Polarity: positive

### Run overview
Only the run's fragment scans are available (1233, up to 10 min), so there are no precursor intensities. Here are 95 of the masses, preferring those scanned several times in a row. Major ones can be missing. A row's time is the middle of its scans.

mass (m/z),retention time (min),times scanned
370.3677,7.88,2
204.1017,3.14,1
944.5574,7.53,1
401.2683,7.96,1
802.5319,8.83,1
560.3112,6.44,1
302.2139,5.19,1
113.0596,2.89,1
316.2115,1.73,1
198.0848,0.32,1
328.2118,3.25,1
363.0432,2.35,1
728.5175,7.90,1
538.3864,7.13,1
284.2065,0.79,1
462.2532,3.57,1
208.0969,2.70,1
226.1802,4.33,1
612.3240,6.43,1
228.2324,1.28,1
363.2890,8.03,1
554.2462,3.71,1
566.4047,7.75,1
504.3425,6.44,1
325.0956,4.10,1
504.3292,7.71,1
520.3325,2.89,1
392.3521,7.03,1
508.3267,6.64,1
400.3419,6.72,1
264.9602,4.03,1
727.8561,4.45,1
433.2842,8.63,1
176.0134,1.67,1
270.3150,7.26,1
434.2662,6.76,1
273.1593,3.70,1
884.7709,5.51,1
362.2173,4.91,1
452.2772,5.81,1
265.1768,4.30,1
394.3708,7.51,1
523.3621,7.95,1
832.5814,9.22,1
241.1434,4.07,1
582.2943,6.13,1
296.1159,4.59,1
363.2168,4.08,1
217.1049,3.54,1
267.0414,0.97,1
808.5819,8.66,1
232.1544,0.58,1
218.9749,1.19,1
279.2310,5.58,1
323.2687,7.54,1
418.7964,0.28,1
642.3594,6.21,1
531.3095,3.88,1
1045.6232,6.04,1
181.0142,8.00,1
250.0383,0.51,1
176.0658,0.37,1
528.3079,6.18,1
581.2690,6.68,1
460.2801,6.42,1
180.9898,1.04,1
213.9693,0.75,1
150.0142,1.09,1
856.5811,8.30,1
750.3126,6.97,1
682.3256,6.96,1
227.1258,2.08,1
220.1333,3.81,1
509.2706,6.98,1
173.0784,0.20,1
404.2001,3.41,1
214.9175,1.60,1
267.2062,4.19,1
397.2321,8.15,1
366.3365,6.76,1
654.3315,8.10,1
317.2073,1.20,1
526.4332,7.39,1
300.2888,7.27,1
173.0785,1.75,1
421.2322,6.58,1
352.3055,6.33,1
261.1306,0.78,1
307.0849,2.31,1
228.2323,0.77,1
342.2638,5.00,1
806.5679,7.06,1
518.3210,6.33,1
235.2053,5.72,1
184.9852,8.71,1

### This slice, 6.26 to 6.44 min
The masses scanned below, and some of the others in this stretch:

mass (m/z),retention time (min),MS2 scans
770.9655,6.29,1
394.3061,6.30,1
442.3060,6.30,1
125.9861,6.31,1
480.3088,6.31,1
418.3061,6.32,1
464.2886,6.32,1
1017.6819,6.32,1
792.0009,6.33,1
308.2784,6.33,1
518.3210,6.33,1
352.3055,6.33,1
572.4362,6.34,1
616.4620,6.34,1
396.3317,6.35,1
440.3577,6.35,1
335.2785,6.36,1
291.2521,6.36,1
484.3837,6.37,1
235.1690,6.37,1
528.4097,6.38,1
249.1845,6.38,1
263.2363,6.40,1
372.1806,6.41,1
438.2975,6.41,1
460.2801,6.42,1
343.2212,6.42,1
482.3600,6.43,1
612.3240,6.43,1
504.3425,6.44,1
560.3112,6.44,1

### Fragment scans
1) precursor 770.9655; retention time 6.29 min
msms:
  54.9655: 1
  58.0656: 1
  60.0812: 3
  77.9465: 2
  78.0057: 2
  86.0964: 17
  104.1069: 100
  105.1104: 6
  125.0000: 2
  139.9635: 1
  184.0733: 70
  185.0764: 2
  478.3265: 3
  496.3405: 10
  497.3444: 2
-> Small ions: 104.1069 C5H14NO+, 86.0964 C5H12N+. Possible markers: 104.1069 (choline).

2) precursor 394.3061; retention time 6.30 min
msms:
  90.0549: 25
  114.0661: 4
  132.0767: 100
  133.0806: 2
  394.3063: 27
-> Likely formula C22H39N3O3 ([M+H]+, ion C22H40N3O3+). (p = 0.96).
Assigned peaks: 394.3063: C22H40N3O3+ (precursor) | 132.0767: C4H10N3O2+ | 90.0549: C3H8NO2+

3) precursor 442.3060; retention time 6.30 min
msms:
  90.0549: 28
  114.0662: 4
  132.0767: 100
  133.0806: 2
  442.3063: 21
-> Best ion formula, uncertain: C26H40N3O3+. (p = 0.66). Likely class: Carboxylic acids and derivatives.
Assigned peaks: 442.3063: C26H40N3O3+ (precursor) | 132.0767: C4H10N3O2+ | 90.0549: C3H8NO2+

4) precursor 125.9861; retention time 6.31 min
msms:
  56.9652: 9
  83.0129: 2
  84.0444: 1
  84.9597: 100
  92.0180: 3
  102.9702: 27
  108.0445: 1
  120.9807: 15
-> Probably not a sample metabolite as such: calcium adduct ion, CaC3H4NO2+. (p = 0.65)

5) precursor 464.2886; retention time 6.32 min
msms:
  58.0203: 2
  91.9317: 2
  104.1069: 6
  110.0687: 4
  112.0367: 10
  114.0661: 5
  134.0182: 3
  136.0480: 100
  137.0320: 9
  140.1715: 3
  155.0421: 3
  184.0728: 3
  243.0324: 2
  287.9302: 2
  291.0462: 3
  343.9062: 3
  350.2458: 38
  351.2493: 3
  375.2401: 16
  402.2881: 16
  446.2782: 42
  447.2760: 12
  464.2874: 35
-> Mass differences fit H2O to 446.2782. Small ions: 114.0661 C4H8N3O+, 104.1069 C5H14NO+. Tentative formulas, best first: C26H39N3NaO3+ 0.11.

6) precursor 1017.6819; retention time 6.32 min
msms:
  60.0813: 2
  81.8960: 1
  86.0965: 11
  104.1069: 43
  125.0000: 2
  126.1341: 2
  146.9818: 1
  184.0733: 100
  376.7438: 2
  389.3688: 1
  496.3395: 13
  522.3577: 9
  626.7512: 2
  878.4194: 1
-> Small ions: 104.1069 C5H14NO+, 86.0965 C5H12N+. Possible markers: 104.1069 (choline).

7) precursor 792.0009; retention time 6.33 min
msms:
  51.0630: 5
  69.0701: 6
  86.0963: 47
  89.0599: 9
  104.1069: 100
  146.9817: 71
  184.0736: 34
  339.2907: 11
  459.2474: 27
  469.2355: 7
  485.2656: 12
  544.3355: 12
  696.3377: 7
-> Small ions: 104.1069 C5H14NO+, 89.0599 C4H9O2+, 86.0963 C5H12N+, 69.0701 C5H9+. Possible markers: 104.1069 (choline).

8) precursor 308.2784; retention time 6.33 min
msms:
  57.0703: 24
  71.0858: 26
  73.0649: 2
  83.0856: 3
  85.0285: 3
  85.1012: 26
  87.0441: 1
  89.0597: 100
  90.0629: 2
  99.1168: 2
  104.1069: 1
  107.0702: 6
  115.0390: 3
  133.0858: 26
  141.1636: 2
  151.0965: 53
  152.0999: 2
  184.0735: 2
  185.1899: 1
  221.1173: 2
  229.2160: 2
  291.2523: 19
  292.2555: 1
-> Likely formula C16H34O4 ([M+NH4]+, ion C16H38NO4+). (p = 0.97). Likely class: Organooxygen compounds.
Chance of each structure for C16H34O4 [M+NH4]+: 2-[2-(2-decoxyethoxy)ethoxy]ethanol, CCCCCCCCCCOCCOCCOCCO (49%) | 2-[2-[2-(8-methylnonoxy)ethoxy]ethoxy]ethanol, CC(C)CCCCCCCOCCOCCOCCO (14%) | 2-[2-[2-(3-methylnonoxy)ethoxy]ethoxy]ethanol, CCCCCCC(C)CCOCCOCCOCCO (6%) | 2-[2-[2-(7-methylnonoxy)ethoxy]ethoxy]ethanol, CCC(C)CCCCCCOCCOCCOCCO (4%) | other (27%)
Assigned peaks: 291.2523: C16H35O4+ (NH3 lost) | 151.0965: C6H15O4+ | 107.0702: C4H11O3+ | 85.1012: C6H13+ | 71.0858: C5H11+ | 57.0703: C4H9+

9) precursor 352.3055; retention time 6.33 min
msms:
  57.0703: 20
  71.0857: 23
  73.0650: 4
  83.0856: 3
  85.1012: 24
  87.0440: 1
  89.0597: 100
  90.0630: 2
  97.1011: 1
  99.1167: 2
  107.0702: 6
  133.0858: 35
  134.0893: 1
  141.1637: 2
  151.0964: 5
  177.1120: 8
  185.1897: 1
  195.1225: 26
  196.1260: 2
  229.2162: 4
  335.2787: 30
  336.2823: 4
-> Likely formula C18H38O5 ([M+NH4]+, ion C18H42NO5+). (p = 0.97). Likely class: Organooxygen compounds.
Chance of each structure for C18H38O5 [M+NH4]+: 2-[2-[2-(2-decoxyethoxy)ethoxy]ethoxy]ethanol, CCCCCCCCCCOCCOCCOCCOCCO (37%) | 2-[2-[2-[2-(8-methylnonoxy)ethoxy]ethoxy]ethoxy]ethanol, CC(C)CCCCCCCOCCOCCOCCOCCO (5%) | other (58%)
Assigned peaks: 335.2787: C18H39O5+ (NH3 lost) | 195.1225: C8H19O5+ | 151.0964: C6H15O4+ | 107.0702: C4H11O3+ | 85.1012: C6H13+ | 71.0857: C5H11+ | 57.0703: C4H9+

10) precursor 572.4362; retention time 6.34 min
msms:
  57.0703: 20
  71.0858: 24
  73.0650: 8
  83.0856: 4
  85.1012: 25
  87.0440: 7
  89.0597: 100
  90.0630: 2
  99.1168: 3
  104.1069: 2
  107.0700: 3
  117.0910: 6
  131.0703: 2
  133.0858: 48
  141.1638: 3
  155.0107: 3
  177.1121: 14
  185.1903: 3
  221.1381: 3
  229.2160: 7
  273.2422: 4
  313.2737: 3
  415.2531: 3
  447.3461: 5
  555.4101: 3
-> [M+NH4]+ of C28H58O10; a weak lead is CCCCCCCCCCOCCOCCOCCOCCOCCOCCOCCOCCOCCO or something close to it. (p = 0.54). Likely class: Organooxygen compounds.
Assigned peaks: 273.2422: C16H33O3+ | 229.2160: C14H29O2+ | 177.1121: C8H17O4+ | 133.0858: C6H13O3+ | 117.0910: C6H13O2+ | 89.0597: C4H9O2+ | 87.0440: C4H7O2+ | 85.1012: C6H13+ | 73.0650: C4H9O+ | 71.0858: C5H11+ | 57.0703: C4H9+

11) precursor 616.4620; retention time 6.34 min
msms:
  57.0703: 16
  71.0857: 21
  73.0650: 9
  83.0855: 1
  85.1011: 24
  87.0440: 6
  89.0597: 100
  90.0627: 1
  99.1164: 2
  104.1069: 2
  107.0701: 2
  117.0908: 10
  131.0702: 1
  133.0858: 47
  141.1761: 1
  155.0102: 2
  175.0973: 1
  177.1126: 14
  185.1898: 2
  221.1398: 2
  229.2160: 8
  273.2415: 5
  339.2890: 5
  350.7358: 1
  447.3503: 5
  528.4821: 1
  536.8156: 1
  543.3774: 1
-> Level 3: related to the [M+NH4]+ ion of Polidocanol, CCCCCCCCCCCCOCCOCCOCCOCCOCCOCCOCCOCCOCCO, with +O (+15.9949 Da). So [M+NH4]+ of C30H62O11. Likely change: an extra oxygen (hydroxylated or oxidized form). The link is tentative.
Assigned peaks: 273.2415: C16H33O3+ | 229.2160: C14H29O2+ | 185.1898: C12H25O+ | 177.1126: C8H17O4+ | 175.0973: C8H15O4+ | 133.0858: C6H13O3+ | 131.0702: C6H11O3+ | 117.0908: C6H13O2+ | 107.0701: C4H11O3+ | 99.1164: C7H15+ | 89.0597: C4H9O2+ | 87.0440: C4H7O2+ | 85.1011: C6H13+ | 83.0855: C6H11+ | 73.0650: C4H9O+ | 71.0857: C5H11+ | 57.0703: C4H9+

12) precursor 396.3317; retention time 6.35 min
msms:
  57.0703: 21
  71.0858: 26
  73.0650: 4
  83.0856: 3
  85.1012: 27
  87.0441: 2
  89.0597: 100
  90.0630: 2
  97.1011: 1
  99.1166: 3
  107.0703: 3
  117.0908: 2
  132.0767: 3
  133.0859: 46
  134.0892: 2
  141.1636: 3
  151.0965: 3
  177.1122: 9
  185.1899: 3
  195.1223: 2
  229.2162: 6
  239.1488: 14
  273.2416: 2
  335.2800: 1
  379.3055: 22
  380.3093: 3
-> [M+NH4]+ of C20H42O6; a weak lead is 2-[2-[2-[2-(2-decoxyethoxy)ethoxy]ethoxy]ethoxy]ethanol, CCCCCCCCCCOCCOCCOCCOCCOCCO or something close to it. (p = 0.53). Likely class: Organooxygen compounds.
Assigned peaks: 379.3055: C20H43O6+ (NH3 lost) | 239.1488: C10H23O6+ | 177.1122: C8H17O4+ | 133.0859: C6H13O3+ | 89.0597: C4H9O2+ | 85.1012: C6H13+ | 73.0650: C4H9O+ | 71.0858: C5H11+ | 57.0703: C4H9+

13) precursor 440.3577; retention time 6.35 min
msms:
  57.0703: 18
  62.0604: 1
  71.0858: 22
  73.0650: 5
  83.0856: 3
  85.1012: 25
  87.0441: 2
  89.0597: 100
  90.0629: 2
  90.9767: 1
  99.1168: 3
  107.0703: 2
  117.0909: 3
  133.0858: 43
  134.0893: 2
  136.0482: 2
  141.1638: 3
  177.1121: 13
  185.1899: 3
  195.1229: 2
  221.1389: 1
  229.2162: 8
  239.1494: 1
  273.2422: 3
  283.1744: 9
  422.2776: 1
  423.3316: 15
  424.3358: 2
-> [M+NH4]+ of C22H46O7; a weak lead is CCCCCCCCCCOCCOCCOCCOCCOCCOCCO or something close to it. (p = 0.64). Likely class: Organooxygen compounds.
Assigned peaks: 423.3316: C22H47O7+ (NH3 lost) | 283.1744: C12H27O7+ | 229.2162: C14H29O2+ | 177.1121: C8H17O4+ | 133.0858: C6H13O3+ | 89.0597: C4H9O2+ | 85.1012: C6H13+ | 73.0650: C4H9O+ | 71.0858: C5H11+ | 57.0703: C4H9+

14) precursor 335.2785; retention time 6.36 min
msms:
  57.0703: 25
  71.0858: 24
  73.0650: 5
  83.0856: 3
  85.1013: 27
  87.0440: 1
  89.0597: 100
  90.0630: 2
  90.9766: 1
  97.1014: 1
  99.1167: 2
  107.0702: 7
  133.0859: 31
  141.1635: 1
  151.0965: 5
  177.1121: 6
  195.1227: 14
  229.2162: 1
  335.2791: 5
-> Appears at about the same time as scan 9, and together they fit one molecule, C18H38O5, as [M+NH4]+ there and [M+H]+ here. So this ion is probably C18H39O5+.
Assigned peaks: 335.2791: C18H39O5+ (precursor) | 195.1227: C8H19O5+ | 151.0965: C6H15O4+ | 107.0702: C4H11O3+ | 85.1013: C6H13+ | 73.0650: C4H9O+ | 71.0858: C5H11+ | 57.0703: C4H9+

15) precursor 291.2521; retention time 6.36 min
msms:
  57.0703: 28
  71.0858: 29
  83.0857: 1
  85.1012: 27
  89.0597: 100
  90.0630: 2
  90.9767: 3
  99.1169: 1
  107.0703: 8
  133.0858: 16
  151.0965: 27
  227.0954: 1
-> Comes out with scan 8, and together they fit one molecule, C16H34O4, as [M+NH4]+ there and [M+H]+ here. [M+H]+ of C16H34O4; a weak lead is 2-[2-(2-decoxyethoxy)ethoxy]ethanol, CCCCCCCCCCOCCOCCOCCO or something close to it. (p = 0.54). Likely class: Organooxygen compounds.
Assigned peaks: 151.0965: C6H15O4+ | 107.0703: C4H11O3+ | 85.1012: C6H13+ | 71.0858: C5H11+ | 57.0703: C4H9+

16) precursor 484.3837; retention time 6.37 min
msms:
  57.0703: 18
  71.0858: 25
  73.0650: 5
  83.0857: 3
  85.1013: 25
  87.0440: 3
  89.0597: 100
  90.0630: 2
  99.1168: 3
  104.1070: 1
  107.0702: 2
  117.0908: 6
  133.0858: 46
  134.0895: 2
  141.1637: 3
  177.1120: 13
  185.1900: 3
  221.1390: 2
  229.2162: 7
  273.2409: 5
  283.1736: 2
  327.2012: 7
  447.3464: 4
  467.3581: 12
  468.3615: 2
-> [M+NH4]+ of C24H50O8; a weak lead is CCCCCCCCCCOCCOCCOCCOCCOCCOCCOCCO or something close to it. (p = 0.68). Likely class: Organooxygen compounds.
Assigned peaks: 467.3581: C24H51O8+ (NH3 lost) | 327.2012: C14H31O8+ | 229.2162: C14H29O2+ | 177.1120: C8H17O4+ | 133.0858: C6H13O3+ | 117.0908: C6H13O2+ | 89.0597: C4H9O2+ | 85.1013: C6H13+ | 73.0650: C4H9O+ | 71.0858: C5H11+ | 57.0703: C4H9+

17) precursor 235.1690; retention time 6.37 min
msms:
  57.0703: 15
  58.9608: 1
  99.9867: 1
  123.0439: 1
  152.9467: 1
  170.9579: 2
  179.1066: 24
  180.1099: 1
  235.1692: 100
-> [M+H]+ of C15H22O2, probably 3,5-Ditert-butyl-4-hydroxybenzaldehyde, CC(C)(C)c1cc(C=O)cc(C(C)(C)C)c1O. (p = 0.76).
Chance of each structure for C15H22O2 [M+H]+: 3,5-Ditert-butyl-4-hydroxybenzaldehyde, CC(C)(C)c1cc(C=O)cc(C(C)(C)C)c1O (76%) | 3,5-Di-tert-butylsalicylaldehyde, CC(C)(C)c1cc(C=O)c(O)c(C(C)(C)C)c1 (6%) | other (18%)
Assigned peaks: 235.1692: C15H23O2+ (precursor) | 179.1066: C11H15O2+ (C4H8 lost) | 123.0439: C7H7O2+ | 57.0703: C4H9+

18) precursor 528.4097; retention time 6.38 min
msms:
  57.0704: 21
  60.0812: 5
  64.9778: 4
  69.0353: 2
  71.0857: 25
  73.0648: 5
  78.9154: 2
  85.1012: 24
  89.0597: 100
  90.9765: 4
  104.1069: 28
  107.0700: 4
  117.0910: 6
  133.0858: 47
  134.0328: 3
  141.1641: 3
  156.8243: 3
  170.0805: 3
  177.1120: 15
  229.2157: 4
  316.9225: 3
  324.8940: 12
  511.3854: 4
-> The ion is C26H58NO9+. (p = 1.00). Likely class: Organooxygen compounds.
Assigned peaks: 511.3854: C26H55O9+ (NH3 lost) | 177.1120: C8H17O4+ | 133.0858: C6H13O3+ | 117.0910: C6H13O2+ | 89.0597: C4H9O2+ | 85.1012: C6H13+ | 73.0648: C4H9O+ | 71.0857: C5H11+ | 57.0704: C4H9+

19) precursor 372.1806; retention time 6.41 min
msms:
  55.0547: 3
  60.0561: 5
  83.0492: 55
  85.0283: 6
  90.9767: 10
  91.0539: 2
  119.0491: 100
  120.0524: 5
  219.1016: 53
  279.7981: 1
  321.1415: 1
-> The ion is C21H26NO5+. (p = 1.00). Likely class: Benzene and substituted derivatives.
Assigned peaks: 219.1016: C13H15O3+ | 119.0491: C8H7O+ | 85.0283: C4H5O2+ | 83.0492: C5H7O+

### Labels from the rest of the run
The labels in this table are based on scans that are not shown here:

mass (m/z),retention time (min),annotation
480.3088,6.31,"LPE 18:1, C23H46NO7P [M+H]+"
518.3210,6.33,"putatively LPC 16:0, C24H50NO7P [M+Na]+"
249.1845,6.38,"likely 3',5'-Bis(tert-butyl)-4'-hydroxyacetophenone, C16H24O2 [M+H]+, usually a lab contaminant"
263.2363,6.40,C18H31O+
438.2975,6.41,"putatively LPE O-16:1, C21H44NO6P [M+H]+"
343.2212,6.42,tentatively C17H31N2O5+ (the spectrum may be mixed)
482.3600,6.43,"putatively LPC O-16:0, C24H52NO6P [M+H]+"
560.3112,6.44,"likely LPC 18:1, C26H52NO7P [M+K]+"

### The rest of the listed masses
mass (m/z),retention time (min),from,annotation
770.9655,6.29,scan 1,not assigned
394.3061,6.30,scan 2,probably C22H39N3O3 [M+H]+
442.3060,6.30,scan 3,tentatively C26H40N3O3+
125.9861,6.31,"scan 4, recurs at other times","probably a calcium adduct ion (perhaps background, or a peak's tail)"
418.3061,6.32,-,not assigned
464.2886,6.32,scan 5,not assigned
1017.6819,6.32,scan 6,not assigned
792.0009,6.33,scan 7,not assigned
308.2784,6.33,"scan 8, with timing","probably [M+NH4]+ of the molecule that gives 291.2521 (tentatively 2-[2-(2-decoxyethoxy)ethoxy]ethanol or an isomer), usually a lab contaminant"
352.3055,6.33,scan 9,"probably C18H38O5 [M+NH4]+, in a PEG-type series, so probably a contaminant"
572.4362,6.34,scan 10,"tentatively CCCCCCCCCCOCCOCCOCCOCCOCCOCCOCCOCCOCCO or an isomer, C28H58O10 [M+NH4]+, usually a lab contaminant"
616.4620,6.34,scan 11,"probably C30H62O11 [M+NH4]+, in a PEG-type series, so probably a contaminant"
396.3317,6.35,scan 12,"tentatively 2-[2-[2-[2-(2-decoxyethoxy)ethoxy]ethoxy]ethoxy]ethanol or an isomer, C20H42O6 [M+NH4]+, usually a lab contaminant"
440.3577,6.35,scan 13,"tentatively CCCCCCCCCCOCCOCCOCCOCCOCCOCCO or an isomer, C22H46O7 [M+NH4]+, usually a lab contaminant"
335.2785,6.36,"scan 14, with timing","probably [M+H]+ of the molecule that gives 352.3055 (C18H38O5), in a PEG-type series, so probably a contaminant"
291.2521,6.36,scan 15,"tentatively 2-[2-(2-decoxyethoxy)ethoxy]ethanol or an isomer, C16H34O4 [M+H]+, usually a lab contaminant"
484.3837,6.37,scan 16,"tentatively CCCCCCCCCCOCCOCCOCCOCCOCCOCCOCCO or an isomer, C24H50O8 [M+NH4]+, usually a lab contaminant"
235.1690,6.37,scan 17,"likely 3,5-Ditert-butyl-4-hydroxybenzaldehyde, C15H22O2 [M+H]+, usually a lab contaminant"
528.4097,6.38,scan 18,"C26H58NO9+, in a PEG-type series, so probably a contaminant"
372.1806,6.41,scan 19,C21H26NO5+
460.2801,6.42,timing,probably [M+Na]+ of the molecule that gives 438.2975 (putatively LPE O-16:1)
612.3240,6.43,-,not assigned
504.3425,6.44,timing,probably [M+Na]+ of the molecule that gives 482.3600 (putatively LPC O-16:0)

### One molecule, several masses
- At 6.33 min, 2 masses probably come from one molecule, C18H38O5, in a PEG-type series, so probably a contaminant: 352.3055 [M+NH4]+ and 335.2785 [M+H]+.
- At 6.36 min, 2 masses probably come from one molecule, tentatively 2-[2-(2-decoxyethoxy)ethoxy]ethanol or an isomer (C16H34O4), usually a lab contaminant: 291.2521 [M+H]+ and 308.2784 [M+NH4]+.
- At 6.41 min, 2 masses probably come from one molecule, putatively LPE O-16:1 (C21H44NO6P): 438.2975 [M+H]+ and 460.2801 [M+Na]+.
- At 6.43 min, 2 masses probably come from one molecule, putatively LPC O-16:0 (C24H52NO6P): 482.3600 [M+H]+ and 504.3425 [M+Na]+.